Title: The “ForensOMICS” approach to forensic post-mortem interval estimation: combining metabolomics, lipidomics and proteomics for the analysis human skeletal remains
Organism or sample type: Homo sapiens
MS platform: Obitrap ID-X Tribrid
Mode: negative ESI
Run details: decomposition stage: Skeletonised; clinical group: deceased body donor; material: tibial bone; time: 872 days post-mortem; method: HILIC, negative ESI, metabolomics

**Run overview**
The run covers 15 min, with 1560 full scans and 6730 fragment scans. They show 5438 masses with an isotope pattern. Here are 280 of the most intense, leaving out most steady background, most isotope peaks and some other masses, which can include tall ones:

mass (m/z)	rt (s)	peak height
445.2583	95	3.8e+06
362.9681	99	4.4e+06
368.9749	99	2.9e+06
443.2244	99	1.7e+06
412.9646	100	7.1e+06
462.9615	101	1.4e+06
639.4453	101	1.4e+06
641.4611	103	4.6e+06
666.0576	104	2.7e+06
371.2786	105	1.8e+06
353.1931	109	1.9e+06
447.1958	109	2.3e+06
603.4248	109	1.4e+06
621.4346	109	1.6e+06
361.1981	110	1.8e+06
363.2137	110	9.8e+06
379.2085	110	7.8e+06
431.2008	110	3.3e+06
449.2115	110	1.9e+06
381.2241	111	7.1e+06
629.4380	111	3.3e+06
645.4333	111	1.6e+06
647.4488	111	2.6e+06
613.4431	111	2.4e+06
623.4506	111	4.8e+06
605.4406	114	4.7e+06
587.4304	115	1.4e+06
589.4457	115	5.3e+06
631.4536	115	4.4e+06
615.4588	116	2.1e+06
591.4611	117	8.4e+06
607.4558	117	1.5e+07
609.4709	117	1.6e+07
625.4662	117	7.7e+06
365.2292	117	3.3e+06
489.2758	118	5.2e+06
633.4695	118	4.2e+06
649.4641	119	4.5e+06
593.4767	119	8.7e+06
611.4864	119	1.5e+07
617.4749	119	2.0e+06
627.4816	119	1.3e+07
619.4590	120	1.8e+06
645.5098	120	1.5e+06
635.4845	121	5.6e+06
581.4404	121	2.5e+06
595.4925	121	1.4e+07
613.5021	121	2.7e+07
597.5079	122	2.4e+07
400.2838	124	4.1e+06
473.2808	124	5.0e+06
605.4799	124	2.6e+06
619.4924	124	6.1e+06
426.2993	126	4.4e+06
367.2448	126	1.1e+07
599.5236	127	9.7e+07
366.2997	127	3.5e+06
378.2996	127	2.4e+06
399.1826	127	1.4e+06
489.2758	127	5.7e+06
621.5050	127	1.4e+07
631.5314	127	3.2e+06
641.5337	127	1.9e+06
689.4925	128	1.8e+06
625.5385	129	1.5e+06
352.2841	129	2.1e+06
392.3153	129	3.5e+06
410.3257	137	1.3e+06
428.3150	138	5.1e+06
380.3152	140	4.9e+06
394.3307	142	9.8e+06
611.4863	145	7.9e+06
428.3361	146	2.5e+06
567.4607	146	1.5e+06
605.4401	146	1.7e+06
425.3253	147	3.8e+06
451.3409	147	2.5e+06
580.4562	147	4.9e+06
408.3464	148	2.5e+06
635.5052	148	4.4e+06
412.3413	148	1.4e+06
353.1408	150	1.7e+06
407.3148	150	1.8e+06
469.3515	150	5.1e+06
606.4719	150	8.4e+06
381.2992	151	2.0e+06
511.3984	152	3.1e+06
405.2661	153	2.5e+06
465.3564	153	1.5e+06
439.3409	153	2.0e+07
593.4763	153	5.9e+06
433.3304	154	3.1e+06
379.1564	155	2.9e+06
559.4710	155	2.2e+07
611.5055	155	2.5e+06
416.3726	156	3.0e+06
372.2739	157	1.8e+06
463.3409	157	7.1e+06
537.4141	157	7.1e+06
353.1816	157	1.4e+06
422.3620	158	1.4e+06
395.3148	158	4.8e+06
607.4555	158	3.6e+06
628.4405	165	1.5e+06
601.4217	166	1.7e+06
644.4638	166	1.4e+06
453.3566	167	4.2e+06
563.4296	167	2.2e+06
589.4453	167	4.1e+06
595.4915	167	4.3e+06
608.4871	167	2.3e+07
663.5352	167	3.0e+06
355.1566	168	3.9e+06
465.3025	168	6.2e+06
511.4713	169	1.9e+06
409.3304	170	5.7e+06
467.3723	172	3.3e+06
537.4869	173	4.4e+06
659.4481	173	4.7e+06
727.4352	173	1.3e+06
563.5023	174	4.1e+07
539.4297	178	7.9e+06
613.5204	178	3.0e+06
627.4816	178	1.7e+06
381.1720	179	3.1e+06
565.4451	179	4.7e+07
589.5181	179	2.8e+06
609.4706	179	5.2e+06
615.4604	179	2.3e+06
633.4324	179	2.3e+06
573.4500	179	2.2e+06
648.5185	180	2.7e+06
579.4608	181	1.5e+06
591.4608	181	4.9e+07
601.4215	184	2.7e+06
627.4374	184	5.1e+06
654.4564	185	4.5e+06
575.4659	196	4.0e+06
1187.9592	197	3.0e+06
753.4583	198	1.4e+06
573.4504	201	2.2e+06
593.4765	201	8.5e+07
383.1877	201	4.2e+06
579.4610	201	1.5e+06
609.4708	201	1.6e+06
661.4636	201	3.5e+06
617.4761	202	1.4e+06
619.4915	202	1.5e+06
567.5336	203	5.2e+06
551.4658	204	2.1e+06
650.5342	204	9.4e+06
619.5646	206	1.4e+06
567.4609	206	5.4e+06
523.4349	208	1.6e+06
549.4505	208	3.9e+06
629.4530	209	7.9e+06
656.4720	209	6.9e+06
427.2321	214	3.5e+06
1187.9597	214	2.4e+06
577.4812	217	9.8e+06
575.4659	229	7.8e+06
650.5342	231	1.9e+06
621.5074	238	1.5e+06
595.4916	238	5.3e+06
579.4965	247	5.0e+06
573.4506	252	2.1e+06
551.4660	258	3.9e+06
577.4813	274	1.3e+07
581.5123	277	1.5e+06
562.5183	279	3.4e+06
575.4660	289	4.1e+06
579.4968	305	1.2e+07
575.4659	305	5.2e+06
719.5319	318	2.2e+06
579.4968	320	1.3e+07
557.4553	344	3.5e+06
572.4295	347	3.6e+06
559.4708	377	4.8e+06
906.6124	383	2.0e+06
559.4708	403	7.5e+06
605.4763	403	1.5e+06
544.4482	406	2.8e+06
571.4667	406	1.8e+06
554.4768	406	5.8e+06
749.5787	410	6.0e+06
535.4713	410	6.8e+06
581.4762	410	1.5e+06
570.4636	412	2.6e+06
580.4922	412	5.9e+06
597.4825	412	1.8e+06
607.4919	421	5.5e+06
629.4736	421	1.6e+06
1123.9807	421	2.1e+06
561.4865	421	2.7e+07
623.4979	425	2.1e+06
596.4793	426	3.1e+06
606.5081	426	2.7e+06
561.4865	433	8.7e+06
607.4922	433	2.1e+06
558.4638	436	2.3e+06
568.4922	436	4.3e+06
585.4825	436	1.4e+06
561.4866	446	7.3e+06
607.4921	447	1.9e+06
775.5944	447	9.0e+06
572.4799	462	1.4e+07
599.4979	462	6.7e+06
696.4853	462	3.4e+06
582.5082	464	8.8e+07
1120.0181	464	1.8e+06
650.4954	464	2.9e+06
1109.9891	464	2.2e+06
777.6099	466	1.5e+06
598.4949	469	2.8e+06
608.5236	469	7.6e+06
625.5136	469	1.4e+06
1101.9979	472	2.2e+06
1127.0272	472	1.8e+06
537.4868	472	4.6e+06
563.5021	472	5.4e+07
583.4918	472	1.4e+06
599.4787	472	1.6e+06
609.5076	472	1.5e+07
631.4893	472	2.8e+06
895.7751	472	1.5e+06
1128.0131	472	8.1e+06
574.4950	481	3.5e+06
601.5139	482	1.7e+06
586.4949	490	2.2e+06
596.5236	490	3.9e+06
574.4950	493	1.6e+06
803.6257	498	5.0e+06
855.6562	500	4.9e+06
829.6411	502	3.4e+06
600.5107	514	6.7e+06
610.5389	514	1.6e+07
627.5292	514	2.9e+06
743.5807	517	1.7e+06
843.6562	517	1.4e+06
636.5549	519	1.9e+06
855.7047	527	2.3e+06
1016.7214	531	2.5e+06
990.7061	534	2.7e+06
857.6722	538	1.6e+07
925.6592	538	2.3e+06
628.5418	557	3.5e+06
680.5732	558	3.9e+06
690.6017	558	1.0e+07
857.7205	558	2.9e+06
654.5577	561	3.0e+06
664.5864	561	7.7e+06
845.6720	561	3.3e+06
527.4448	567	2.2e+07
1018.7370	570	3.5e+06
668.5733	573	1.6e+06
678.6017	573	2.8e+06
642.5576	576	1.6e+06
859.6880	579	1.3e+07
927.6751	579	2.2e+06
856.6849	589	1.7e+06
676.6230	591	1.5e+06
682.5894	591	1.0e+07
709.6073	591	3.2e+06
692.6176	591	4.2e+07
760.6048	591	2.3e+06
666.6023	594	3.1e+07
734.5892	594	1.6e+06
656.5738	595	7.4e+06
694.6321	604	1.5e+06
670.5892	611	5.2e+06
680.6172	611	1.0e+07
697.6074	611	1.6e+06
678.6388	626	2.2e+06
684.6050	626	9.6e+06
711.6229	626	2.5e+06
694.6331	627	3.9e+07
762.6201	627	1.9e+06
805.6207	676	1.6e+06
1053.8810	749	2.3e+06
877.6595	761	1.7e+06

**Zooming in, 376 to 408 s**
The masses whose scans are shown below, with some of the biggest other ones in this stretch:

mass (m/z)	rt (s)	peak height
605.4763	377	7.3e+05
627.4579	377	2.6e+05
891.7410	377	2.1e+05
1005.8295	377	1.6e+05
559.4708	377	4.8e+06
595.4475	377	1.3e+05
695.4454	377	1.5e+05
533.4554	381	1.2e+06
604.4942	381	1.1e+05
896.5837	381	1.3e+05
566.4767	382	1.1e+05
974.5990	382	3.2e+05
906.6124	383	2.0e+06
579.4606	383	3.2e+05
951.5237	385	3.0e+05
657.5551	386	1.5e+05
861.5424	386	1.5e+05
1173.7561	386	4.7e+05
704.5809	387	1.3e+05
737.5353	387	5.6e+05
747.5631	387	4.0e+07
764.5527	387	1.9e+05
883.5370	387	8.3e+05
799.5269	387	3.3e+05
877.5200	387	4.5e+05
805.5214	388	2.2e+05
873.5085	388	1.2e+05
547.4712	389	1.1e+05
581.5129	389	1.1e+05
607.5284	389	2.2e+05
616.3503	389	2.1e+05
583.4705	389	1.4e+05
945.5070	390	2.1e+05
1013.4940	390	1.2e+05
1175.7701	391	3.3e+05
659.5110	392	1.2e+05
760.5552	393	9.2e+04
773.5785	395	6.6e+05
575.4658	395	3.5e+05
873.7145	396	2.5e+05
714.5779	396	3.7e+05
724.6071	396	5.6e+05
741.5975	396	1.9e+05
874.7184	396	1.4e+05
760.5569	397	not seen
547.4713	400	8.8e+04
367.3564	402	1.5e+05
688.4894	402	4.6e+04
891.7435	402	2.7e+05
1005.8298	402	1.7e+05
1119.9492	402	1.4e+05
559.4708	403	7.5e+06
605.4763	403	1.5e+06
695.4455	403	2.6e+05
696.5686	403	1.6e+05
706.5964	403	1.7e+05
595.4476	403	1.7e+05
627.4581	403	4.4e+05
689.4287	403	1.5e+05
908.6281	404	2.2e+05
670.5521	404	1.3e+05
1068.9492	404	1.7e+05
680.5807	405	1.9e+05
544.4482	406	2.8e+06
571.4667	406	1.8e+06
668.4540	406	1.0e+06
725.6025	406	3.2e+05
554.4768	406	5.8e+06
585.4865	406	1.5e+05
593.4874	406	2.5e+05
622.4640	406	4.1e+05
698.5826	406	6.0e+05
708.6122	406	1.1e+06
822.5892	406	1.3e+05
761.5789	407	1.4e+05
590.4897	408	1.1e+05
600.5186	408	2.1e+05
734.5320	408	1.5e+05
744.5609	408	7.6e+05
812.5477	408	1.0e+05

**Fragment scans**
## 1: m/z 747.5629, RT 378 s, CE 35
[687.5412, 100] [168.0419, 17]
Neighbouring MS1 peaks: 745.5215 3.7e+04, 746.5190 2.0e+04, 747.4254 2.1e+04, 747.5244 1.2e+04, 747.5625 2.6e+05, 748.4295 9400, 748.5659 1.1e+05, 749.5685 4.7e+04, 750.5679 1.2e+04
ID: Level 3: SM 34:1;O2 | C39H79N2O6P | [M+HCOO]-. Sum composition; the individual chains are not resolved.
Peak assignments: 168.0419 C4H11NO4P-; 687.5412 C38H76N2O6P- loss of C2H4O2

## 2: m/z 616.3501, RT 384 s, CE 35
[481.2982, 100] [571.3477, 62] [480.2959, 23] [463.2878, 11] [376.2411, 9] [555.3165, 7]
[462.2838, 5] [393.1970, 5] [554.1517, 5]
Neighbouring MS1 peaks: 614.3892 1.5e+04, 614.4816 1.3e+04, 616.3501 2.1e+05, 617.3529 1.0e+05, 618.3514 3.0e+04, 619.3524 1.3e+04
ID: Ranked ion formulas (unconfirmed): C34H50NO9-, score 0.24. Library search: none.

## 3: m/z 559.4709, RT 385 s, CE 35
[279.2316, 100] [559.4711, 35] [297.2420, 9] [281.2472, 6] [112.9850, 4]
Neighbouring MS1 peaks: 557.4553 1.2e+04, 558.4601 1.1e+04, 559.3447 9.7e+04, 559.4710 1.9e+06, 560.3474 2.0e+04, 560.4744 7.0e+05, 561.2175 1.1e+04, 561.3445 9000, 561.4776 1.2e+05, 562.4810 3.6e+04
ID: Ion formula C36H63O4-; adduct and structure open. Estimated probability 0.99. Likely class: Fatty Acyls.
Peak assignments: 279.2316 C18H31O2-; 281.2472 C18H33O2-; 297.2420 C18H33O3-; 559.4711 C36H63O4- (precursor)

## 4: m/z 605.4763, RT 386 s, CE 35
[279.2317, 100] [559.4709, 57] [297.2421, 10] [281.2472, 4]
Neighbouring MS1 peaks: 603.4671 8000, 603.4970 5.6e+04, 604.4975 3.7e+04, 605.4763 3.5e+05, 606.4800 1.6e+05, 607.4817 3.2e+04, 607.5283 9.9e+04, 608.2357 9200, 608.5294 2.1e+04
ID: Elutes with scan 3, and together they fit one molecule, C36H64O4, as [M-H]- there and [M+HCOO]- here. So this ion is probably C37H65O6-.
Peak assignments: 279.2317 C18H31O2-; 281.2472 C18H33O2-; 297.2421 C18H33O3-; 559.4709 C36H63O4- loss of CH2O2

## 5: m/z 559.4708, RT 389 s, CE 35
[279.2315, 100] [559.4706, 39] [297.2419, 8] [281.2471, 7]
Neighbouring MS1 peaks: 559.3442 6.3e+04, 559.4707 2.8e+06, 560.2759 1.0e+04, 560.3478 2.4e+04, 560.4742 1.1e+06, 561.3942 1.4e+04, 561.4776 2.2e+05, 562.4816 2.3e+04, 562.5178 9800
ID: Ion formula C36H63O4-; adduct and structure open. Estimated probability 0.99. Likely class: Fatty Acyls.
Peak assignments: 279.2315 C18H31O2-; 281.2471 C18H33O2-; 297.2419 C18H33O3-; 559.4706 C36H63O4- (precursor)

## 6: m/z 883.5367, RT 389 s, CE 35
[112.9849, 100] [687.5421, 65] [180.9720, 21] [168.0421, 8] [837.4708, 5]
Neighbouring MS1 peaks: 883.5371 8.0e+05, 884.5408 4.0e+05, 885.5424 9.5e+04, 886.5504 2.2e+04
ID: Tentative composition C47H80O13P-. This scan alone may not settle the call. Some main peaks are unassigned, so the spectrum may be mixed.

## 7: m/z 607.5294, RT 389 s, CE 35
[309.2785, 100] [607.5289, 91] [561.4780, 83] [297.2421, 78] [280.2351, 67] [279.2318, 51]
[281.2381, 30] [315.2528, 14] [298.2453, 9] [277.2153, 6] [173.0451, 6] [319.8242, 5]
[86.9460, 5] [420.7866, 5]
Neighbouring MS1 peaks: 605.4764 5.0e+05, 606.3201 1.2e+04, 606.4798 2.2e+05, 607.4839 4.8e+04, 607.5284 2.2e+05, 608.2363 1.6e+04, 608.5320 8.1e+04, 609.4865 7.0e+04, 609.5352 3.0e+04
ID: Tentative composition C38H71O5-. Estimated probability 0.62.
Peak assignments: 173.0451 C7H9O5-; 277.2153 C18H29O2-; 279.2318 C18H31O2-; 297.2421 C18H33O3-; 309.2785 C20H37O2-; 315.2528 C18H35O4-; 607.5289 C38H71O5- (precursor)

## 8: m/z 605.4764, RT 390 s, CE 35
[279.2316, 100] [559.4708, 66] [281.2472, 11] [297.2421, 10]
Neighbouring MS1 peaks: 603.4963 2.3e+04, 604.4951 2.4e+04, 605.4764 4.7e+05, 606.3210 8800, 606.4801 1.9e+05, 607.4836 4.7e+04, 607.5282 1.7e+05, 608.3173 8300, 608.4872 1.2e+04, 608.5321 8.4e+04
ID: Appears at about the same time as scan 3, and the two masses fit one molecule, C36H64O4, as [M-H]- there and [M+HCOO]- here. So this ion is probably C37H65O6-.
Peak assignments: 279.2316 C18H31O2-; 281.2472 C18H33O2-; 297.2421 C18H33O3-; 559.4708 C36H63O4- loss of CH2O2

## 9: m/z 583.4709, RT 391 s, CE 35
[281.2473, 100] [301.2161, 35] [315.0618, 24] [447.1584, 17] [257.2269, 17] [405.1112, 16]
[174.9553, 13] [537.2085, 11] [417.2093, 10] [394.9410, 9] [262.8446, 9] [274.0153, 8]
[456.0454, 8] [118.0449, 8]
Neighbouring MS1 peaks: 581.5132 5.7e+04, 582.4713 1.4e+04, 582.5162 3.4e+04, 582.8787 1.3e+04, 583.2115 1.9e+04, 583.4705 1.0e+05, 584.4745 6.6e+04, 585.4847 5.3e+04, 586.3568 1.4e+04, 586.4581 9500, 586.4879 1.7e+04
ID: Tentative composition C38H63O4-. Estimated probability 0.89.
Peak assignments: 257.2269 C19H29-; 281.2473 C18H33O2-; 301.2161 C20H29O2-

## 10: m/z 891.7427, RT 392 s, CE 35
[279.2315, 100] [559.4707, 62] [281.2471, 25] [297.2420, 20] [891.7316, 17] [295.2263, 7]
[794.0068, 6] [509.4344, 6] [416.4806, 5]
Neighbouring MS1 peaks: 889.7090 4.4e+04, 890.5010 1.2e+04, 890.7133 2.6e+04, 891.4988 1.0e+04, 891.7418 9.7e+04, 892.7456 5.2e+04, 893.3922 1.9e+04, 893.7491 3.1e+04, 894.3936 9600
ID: Tentative composition C58H99O6-.
Peak assignments: 279.2315 C18H31O2-; 281.2471 C18H33O2-; 295.2263 C18H31O3-; 297.2420 C18H33O3-; 509.4344 C35H57O2-; 559.4707 C36H63O4-; 891.7316 C58H99O6- (precursor)

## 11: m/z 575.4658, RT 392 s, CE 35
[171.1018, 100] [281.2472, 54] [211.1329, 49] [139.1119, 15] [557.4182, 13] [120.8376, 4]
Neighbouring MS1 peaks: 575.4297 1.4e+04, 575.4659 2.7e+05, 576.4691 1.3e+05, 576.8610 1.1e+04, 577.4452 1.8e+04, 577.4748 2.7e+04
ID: Ranked ion formulas (unconfirmed): C36H63O5-, score 0.65. The first would be C36H64O5 as [M-H]-. Assuming C36H63O5-: assigned ions: 281.2472 C18H33O2-, 211.1329 C12H19O3-, 171.1018 C9H15O3-, 139.1119 C9H15O-. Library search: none.

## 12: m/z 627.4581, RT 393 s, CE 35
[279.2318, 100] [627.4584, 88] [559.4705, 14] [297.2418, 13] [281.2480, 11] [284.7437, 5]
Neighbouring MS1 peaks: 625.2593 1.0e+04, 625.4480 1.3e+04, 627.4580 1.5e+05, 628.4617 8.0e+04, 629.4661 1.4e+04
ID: Comes out with scan 3, and together they fit one molecule, C36H64O4, as [M-H]- there and [M-H+HCOONa]- here. So this ion is probably C37H64NaO6-.
Peak assignments: 281.2480 C18H33O2-; 627.4584 C37H64NaO6- (precursor)

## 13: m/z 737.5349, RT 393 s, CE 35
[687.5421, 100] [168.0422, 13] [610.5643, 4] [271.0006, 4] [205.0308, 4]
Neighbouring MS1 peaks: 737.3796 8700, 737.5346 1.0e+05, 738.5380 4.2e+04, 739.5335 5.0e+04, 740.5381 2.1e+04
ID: This mass peaks at the same time as that of scan 1, and together they fit one molecule, C39H79N2O6P, as [M+HCOO]- there and [M+Cl]- here. Without that clue: Tentative composition C39H72F3N2O7-. Another ion of the same compound would help confirm this. Some main peaks are unassigned, so the spectrum may be mixed.

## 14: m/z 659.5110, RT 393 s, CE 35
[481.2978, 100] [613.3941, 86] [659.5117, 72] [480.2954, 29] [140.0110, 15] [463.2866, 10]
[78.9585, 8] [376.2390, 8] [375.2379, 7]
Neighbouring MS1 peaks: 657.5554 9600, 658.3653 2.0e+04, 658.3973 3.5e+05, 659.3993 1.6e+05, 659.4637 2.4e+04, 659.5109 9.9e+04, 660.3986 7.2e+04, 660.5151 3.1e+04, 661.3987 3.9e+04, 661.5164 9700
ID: Tentative composition C36H72N2O6P-. Some main peaks are unassigned, so the spectrum may be mixed. The spectrum may be mixed.

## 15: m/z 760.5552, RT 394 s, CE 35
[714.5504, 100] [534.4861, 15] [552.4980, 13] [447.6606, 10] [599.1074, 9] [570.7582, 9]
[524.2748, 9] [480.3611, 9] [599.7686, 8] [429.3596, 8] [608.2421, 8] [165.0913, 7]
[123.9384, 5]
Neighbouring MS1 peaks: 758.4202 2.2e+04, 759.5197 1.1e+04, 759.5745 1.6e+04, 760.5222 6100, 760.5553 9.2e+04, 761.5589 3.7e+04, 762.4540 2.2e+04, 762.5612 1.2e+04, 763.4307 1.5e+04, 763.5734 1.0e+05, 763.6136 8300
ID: Ion formula C41H78NO11-; adduct and structure open. Estimated probability 1.00. Likely class: Sphingolipids.
Peak assignments: 165.0913 C10H13O2-; 429.3596 C25H49O5-; 534.4861 C34H64NO3-; 552.4980 C34H66NO4-; 714.5504 C40H76NO9- loss of CH2O2

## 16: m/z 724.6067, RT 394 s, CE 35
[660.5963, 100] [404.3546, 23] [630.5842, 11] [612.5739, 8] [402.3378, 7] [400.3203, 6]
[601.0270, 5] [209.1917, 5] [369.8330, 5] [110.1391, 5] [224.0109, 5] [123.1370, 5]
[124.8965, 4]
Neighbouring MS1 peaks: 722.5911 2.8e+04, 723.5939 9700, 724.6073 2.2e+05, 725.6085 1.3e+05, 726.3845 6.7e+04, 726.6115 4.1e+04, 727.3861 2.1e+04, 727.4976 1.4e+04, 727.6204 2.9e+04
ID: Ranked ion formulas (unconfirmed): C43H82NO7-, score 0.69. Assuming C43H82NO7-: fragments: 660.5963 C42H78NO4-, 630.5842 C41H76NO3-, 612.5739 C41H74NO2-, 404.3546 C26H46NO2-, 209.1917 C14H25O-. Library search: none.

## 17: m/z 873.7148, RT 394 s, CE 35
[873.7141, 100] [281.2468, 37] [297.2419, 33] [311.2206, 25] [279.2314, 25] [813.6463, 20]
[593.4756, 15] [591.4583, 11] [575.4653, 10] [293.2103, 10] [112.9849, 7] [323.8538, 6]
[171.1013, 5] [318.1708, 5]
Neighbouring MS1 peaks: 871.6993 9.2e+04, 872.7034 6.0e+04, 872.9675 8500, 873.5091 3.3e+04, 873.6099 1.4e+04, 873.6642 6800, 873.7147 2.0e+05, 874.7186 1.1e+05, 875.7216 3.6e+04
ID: Tentative composition C54H97O8-.
Peak assignments: 171.1013 C9H15O3-; 279.2314 C18H31O2-; 281.2468 C18H33O2-; 293.2103 C18H29O3-; 297.2419 C18H33O3-; 311.2206 C18H31O4-; 575.4653 C36H63O5-; 591.4583 C36H63O6-; 593.4756 C36H65O6-; 873.7141 C54H97O8- (precursor)

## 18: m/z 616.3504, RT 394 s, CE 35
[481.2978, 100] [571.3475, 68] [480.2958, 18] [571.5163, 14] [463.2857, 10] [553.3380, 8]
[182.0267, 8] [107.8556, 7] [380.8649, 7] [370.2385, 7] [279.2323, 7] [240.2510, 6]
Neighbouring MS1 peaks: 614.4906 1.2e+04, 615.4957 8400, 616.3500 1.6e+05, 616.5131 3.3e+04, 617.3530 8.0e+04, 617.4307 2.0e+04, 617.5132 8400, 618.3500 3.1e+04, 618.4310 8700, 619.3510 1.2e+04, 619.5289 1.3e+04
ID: Ranked ion formulas (unconfirmed): C31H54NO9S-, score 0.31; C34H50NO9-, score 0.27. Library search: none.

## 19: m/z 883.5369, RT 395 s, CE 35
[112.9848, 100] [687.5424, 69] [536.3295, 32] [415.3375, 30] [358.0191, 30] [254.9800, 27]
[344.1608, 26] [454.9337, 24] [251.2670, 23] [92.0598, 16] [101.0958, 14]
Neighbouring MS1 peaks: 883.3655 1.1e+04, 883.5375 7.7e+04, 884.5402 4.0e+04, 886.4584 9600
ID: Tentative composition C47H80O13P-. This scan alone may not settle the call.

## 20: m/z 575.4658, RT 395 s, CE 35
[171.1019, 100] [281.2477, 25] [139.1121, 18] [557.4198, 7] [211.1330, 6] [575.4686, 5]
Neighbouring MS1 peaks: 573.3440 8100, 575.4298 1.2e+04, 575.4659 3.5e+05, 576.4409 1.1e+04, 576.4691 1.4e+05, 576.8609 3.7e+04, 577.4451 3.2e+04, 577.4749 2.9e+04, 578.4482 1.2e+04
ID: Ranked ion formulas (unconfirmed): C36H63O5-, score 0.76. The first would be C36H64O5 as [M-H]-. Assuming C36H63O5-: peaks explained: 281.2477 C18H33O2-, 211.1330 C12H19O3-, 171.1019 C9H15O3-, 139.1121 C9H15O-. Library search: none.

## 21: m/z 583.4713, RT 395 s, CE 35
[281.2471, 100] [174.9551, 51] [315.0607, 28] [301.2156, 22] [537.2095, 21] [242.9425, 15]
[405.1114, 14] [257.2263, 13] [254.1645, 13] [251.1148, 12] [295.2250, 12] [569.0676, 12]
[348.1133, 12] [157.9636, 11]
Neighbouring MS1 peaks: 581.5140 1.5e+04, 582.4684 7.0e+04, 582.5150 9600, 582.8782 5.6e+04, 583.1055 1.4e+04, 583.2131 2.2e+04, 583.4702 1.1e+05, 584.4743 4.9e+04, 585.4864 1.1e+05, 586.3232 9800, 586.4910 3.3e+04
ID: Ion formula C38H63O4-; adduct and structure open.

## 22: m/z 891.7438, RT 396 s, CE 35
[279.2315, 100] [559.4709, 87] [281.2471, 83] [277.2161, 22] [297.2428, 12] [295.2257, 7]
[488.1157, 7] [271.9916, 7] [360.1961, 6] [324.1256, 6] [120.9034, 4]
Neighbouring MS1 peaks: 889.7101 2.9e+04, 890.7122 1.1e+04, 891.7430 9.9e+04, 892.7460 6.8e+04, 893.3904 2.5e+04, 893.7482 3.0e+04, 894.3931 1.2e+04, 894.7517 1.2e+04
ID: Tentative composition C58H99O6-.
Peak assignments: 277.2161 C18H29O2-; 279.2315 C18H31O2-; 281.2471 C18H33O2-; 295.2257 C18H31O3-; 297.2428 C18H33O3-; 559.4709 C36H63O4-

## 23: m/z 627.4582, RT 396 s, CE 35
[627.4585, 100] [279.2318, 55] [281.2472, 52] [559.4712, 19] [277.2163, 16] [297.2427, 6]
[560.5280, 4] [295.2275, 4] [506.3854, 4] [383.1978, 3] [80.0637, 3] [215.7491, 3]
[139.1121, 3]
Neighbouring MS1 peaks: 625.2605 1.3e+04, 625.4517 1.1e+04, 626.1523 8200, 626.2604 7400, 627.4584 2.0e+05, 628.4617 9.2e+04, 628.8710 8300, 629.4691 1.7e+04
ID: Elutes with scan 3, and together they fit one molecule, C36H64O4, as [M-H]- there and [M-H+HCOONa]- here. The ion is then C37H64NaO6-.
Peak assignments: 139.1121 C9H15O-; 295.2275 C18H31O3-; 627.4585 C37H64NaO6- (precursor)

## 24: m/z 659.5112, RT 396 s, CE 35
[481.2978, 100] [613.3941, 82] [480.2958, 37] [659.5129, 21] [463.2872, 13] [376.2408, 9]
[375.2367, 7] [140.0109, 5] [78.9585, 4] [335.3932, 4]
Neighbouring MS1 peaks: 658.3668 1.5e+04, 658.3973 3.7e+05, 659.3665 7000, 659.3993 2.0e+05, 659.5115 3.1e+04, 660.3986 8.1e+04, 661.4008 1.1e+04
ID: Tentative composition C36H72N2O6P-. Some main peaks are unassigned, so the spectrum may be mixed. The spectrum may be mixed.

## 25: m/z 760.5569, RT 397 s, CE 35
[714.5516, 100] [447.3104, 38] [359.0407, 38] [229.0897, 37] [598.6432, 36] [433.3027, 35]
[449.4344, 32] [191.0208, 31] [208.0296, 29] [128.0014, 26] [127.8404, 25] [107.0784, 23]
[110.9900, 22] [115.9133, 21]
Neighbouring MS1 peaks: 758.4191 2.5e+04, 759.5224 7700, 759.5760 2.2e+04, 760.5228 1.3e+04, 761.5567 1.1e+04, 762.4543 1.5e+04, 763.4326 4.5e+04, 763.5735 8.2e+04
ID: Ion formula C41H78NO11-; adduct and structure open. Estimated probability 0.97. Likely class: Sphingolipids. This scan alone may not settle the call.
Peak assignments: 449.4344 C30H57O2-; 714.5516 C40H76NO9- loss of CH2O2

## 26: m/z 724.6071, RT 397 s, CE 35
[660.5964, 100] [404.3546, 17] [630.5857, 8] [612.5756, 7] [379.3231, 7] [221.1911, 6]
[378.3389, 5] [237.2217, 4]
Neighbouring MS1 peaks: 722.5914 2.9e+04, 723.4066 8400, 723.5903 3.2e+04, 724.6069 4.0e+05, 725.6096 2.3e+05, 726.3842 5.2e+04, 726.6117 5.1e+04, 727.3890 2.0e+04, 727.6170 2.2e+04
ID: Ranked ion formulas (unconfirmed): C43H82NO7-, score 0.70. Assuming C43H82NO7-: assigned product ions: 660.5964 C42H78NO4-, 630.5857 C41H76NO3-, 612.5756 C41H74NO2-, 404.3546 C26H46NO2-, 378.3389 C24H44NO2-, 237.2217 C16H29O-, 221.1911 C15H25O-. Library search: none.

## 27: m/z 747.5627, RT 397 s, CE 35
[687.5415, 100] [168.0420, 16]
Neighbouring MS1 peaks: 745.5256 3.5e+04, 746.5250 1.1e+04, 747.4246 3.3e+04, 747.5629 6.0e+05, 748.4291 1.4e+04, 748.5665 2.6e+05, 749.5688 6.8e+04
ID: Tentative composition C40H80N2O8P-. Estimated probability 0.66.
Peak assignments: 168.0420 C4H11NO4P-; 687.5415 C38H76N2O6P- loss of C2H4O2

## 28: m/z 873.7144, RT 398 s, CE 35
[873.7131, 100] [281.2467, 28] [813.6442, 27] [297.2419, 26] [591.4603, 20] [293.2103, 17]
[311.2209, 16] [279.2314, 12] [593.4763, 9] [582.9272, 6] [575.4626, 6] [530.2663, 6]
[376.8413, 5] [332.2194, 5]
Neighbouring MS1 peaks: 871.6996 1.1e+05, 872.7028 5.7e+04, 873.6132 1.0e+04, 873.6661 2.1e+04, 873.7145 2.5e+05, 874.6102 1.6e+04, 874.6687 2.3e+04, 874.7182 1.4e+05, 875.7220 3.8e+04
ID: Tentative composition C54H97O8-.
Peak assignments: 279.2314 C18H31O2-; 281.2467 C18H33O2-; 293.2103 C18H29O3-; 297.2419 C18H33O3-; 311.2209 C18H31O4-; 575.4626 C36H63O5-; 591.4603 C36H63O6-; 593.4763 C36H65O6-; 873.7131 C54H97O8- (precursor)

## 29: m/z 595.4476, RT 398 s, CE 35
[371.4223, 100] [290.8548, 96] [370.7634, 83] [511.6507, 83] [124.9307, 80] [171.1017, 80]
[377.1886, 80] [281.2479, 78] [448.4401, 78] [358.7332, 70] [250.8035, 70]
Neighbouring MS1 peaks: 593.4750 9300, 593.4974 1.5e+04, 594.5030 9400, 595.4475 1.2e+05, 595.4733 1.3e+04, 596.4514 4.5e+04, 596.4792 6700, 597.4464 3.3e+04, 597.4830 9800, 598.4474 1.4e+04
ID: Elutes with scan 12, and the two masses fit one molecule, C36H64O4, as [M-H+HCOONa]- there and [M+Cl]- here. The ion is then C36H64ClO4-.

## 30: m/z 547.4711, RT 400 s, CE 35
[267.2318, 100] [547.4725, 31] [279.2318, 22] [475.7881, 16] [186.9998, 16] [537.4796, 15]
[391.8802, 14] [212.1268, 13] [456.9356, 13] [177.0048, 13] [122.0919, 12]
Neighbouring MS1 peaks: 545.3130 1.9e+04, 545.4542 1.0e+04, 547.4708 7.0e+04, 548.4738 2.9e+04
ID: Tentative composition C35H63O4-. Estimated probability 0.83.
Peak assignments: 267.2318 C17H31O2-; 279.2318 C18H31O2-; 547.4725 C35H63O4- (precursor)

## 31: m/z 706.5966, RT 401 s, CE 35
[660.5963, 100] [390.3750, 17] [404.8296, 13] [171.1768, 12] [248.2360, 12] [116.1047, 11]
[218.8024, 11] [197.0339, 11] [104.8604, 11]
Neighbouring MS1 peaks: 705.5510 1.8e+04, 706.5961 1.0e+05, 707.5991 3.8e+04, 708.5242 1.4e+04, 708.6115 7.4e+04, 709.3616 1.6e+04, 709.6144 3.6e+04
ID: Ranked ion formulas (unconfirmed): C43H80NO6-, score 0.27. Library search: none.

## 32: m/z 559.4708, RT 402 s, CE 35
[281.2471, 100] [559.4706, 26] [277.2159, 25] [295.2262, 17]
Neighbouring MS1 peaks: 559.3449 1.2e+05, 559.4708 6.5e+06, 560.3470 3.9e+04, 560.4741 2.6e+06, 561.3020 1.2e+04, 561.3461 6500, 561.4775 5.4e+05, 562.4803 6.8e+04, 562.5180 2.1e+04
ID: Appears at about the same time as scan 12, and the two masses fit one molecule, C36H64O4, as [M-H+HCOONa]- there and [M-H]- here. That would make the ion C36H63O4-.
Peak assignments: 277.2159 C18H29O2-; 281.2471 C18H33O2-; 295.2262 C18H31O3-; 559.4706 C36H63O4- (precursor)

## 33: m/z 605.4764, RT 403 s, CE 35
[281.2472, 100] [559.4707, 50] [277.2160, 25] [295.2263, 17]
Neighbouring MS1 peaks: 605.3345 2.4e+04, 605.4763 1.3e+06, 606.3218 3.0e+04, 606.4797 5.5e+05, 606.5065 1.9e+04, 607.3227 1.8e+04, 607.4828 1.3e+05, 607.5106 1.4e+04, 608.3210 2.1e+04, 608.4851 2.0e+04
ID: Appears at about the same time as scan 12, and the two masses fit one molecule, C36H64O4, as [M-H+HCOONa]- there and [M+HCOO]- here. So this ion is probably C37H65O6-.
Peak assignments: 277.2160 C18H29O2-; 281.2472 C18H33O2-; 295.2263 C18H31O3-; 559.4707 C36H63O4- loss of CH2O2

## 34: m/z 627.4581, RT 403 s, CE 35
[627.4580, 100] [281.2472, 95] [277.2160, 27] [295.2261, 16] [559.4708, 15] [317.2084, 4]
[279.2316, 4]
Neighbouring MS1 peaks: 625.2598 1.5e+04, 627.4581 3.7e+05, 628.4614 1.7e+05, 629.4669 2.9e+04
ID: This mass peaks at the same time as that of scan 3, and together they fit one molecule, C36H64O4, as [M-H]- there and [M-H+HCOONa]- here. The ion is then C37H64NaO6-.

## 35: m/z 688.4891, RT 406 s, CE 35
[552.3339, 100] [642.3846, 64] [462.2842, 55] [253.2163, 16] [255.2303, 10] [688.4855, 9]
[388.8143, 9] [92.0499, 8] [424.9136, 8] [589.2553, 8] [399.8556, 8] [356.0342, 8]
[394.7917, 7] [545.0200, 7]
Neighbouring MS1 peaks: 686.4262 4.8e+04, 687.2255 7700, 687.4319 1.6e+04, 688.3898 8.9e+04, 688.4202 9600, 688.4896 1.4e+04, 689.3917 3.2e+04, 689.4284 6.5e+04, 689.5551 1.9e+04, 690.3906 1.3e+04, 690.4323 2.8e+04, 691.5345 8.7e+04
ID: Ion formula C37H71NO8P-; adduct and structure open. This scan alone may not settle the call. Some main peaks are unassigned, so the spectrum may be mixed. The spectrum may be mixed.

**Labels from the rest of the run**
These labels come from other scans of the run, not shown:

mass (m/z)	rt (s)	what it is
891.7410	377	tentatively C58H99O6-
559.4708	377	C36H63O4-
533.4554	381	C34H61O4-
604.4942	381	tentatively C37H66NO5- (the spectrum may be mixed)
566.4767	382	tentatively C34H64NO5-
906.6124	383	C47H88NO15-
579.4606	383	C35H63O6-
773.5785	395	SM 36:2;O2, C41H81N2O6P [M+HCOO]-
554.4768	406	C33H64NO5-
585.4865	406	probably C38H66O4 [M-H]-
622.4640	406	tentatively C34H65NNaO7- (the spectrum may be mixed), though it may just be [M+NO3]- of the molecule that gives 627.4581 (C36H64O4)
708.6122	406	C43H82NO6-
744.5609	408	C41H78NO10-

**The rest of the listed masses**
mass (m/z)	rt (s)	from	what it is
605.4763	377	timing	probably [M+HCOO]- of the molecule that gives 559.4708 (C36H64O4)
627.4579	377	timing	probably [M-H+HCOONa]- of the molecule that gives 559.4708 (C36H64O4)
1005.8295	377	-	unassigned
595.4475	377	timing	probably [M+Cl]- of the molecule that gives 559.4708 (C36H64O4)
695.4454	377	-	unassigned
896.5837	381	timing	probably [M+Cl]- of the molecule that gives 906.6124 (C46H87NO13)
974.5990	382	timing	probably [M+HCOO+HCOONa]- of the molecule that gives 906.6124 (C46H87NO13)
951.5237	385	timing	probably [M+HCOO+HCOONa]- of the molecule that gives 883.5370 (tentatively C46H79O11P)
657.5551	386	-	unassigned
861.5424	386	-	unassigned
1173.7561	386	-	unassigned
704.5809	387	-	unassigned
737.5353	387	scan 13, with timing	tentatively C39H72F3N2O7- (the spectrum may be mixed), though it may just be [M+Cl]- of the molecule that gives 747.5631 (SM 34:1;O2)
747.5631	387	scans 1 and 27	SM 34:1;O2, C39H79N2O6P [M+HCOO]-
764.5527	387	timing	probably [M+NO3]- of the molecule that gives 747.5631 (SM 34:1;O2)
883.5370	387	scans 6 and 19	tentatively C47H80O13P- (the spectrum may be mixed), which with 873.5085 and 951.5237 fits [M+HCOO]- of C46H79O11P
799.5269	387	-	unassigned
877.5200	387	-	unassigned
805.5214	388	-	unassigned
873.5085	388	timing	probably [M+Cl]- of the molecule that gives 883.5370 (tentatively C46H79O11P)
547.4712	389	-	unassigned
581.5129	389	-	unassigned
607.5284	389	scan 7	tentatively C38H71O5-
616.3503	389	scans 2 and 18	unassigned
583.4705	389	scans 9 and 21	tentatively C38H63O4-
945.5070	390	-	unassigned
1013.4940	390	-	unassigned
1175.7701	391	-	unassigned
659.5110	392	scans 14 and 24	tentatively C36H72N2O6P- (the spectrum may be mixed)
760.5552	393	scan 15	C41H78NO11-
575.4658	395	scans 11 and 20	unassigned
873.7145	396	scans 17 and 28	tentatively C54H97O8-
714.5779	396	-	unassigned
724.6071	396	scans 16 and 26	unassigned
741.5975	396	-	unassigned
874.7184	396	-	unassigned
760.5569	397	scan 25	probably C41H78NO11- (not in the survey scan, so doubtful)
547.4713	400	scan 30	tentatively C35H63O4-
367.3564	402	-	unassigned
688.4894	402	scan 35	probably C37H71NO8P- (the spectrum may be mixed)
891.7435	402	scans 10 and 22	tentatively C58H99O6-
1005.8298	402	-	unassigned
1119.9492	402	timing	probably [2M-H]- of the molecule that gives 627.4581 (C36H64O4)
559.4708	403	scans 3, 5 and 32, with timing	probably [M-H]- of the molecule that gives 627.4581 (C36H64O4)
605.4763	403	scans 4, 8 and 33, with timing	probably [M+HCOO]- of the molecule that gives 627.4581 (C36H64O4)
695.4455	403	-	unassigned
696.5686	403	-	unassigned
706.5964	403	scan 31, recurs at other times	unassigned (perhaps background, or a peak's tail)
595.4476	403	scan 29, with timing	probably [M+Cl]- of the molecule that gives 627.4581 (C36H64O4)
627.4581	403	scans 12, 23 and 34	probably C36H64O4 [M-H+HCOONa]-
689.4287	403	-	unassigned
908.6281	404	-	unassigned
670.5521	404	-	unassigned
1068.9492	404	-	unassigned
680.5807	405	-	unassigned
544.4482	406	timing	probably [M+Cl]- of the molecule that gives 554.4768 (C32H63NO3)
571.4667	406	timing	probably [M+NO3]- of the molecule that gives 554.4768 (C32H63NO3)
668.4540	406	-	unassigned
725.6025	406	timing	probably [M+NO3]- of the molecule that gives 708.6122 (C42H81NO4)
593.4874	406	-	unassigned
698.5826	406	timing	probably [M+Cl]- of the molecule that gives 708.6122 (C42H81NO4)
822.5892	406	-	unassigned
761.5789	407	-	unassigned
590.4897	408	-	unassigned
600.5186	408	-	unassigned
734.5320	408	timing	probably [M+Cl]- of the molecule that gives 744.5609 (C40H77NO8)
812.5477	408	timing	probably [M+HCOO+HCOONa]- of the molecule that gives 744.5609 (C40H77NO8)

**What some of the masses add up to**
- At 377 s, 4 masses probably come from one molecule, C36H64O4: 559.4708 [M-H]-, 605.4763 [M+HCOO]-, 595.4475 [M+Cl]- and 627.4579 [M-H+HCOONa]-.
- At 383 s, 3 masses probably come from one molecule, C46H87NO13: 906.6124 [M+HCOO]-, 896.5837 [M+Cl]- and 974.5990 [M+HCOO+HCOONa]-.
- At 387 s, 2 masses probably come from one molecule, SM 34:1;O2 (C39H79N2O6P): 747.5631 [M+HCOO]- and 764.5527 [M+NO3]-.
- At 387 s, 3 masses probably come from one molecule, C46H79O11P: 883.5370 [M+HCOO]-, 873.5085 [M+Cl]- and 951.5237 [M+HCOO+HCOONa]-.
- At 403 s, 5 masses probably come from one molecule, C36H64O4: 627.4581 [M-H+HCOONa]-, 559.4708 [M-H]-, 605.4763 [M+HCOO]-, 595.4476 [M+Cl]- and 1119.9492 [2M-H]-.
- At 406 s, 3 masses probably come from one molecule, C32H63NO3: 554.4768 [M+HCOO]-, 544.4482 [M+Cl]- and 571.4667 [M+NO3]-.
- At 406 s, 3 masses probably come from one molecule, C42H81NO4: 708.6122 [M+HCOO]-, 698.5826 [M+Cl]- and 725.6025 [M+NO3]-.
- At 408 s, 3 masses probably come from one molecule, C40H77NO8: 744.5609 [M+HCOO]-, 734.5320 [M+Cl]- and 812.5477 [M+HCOO+HCOONa]-.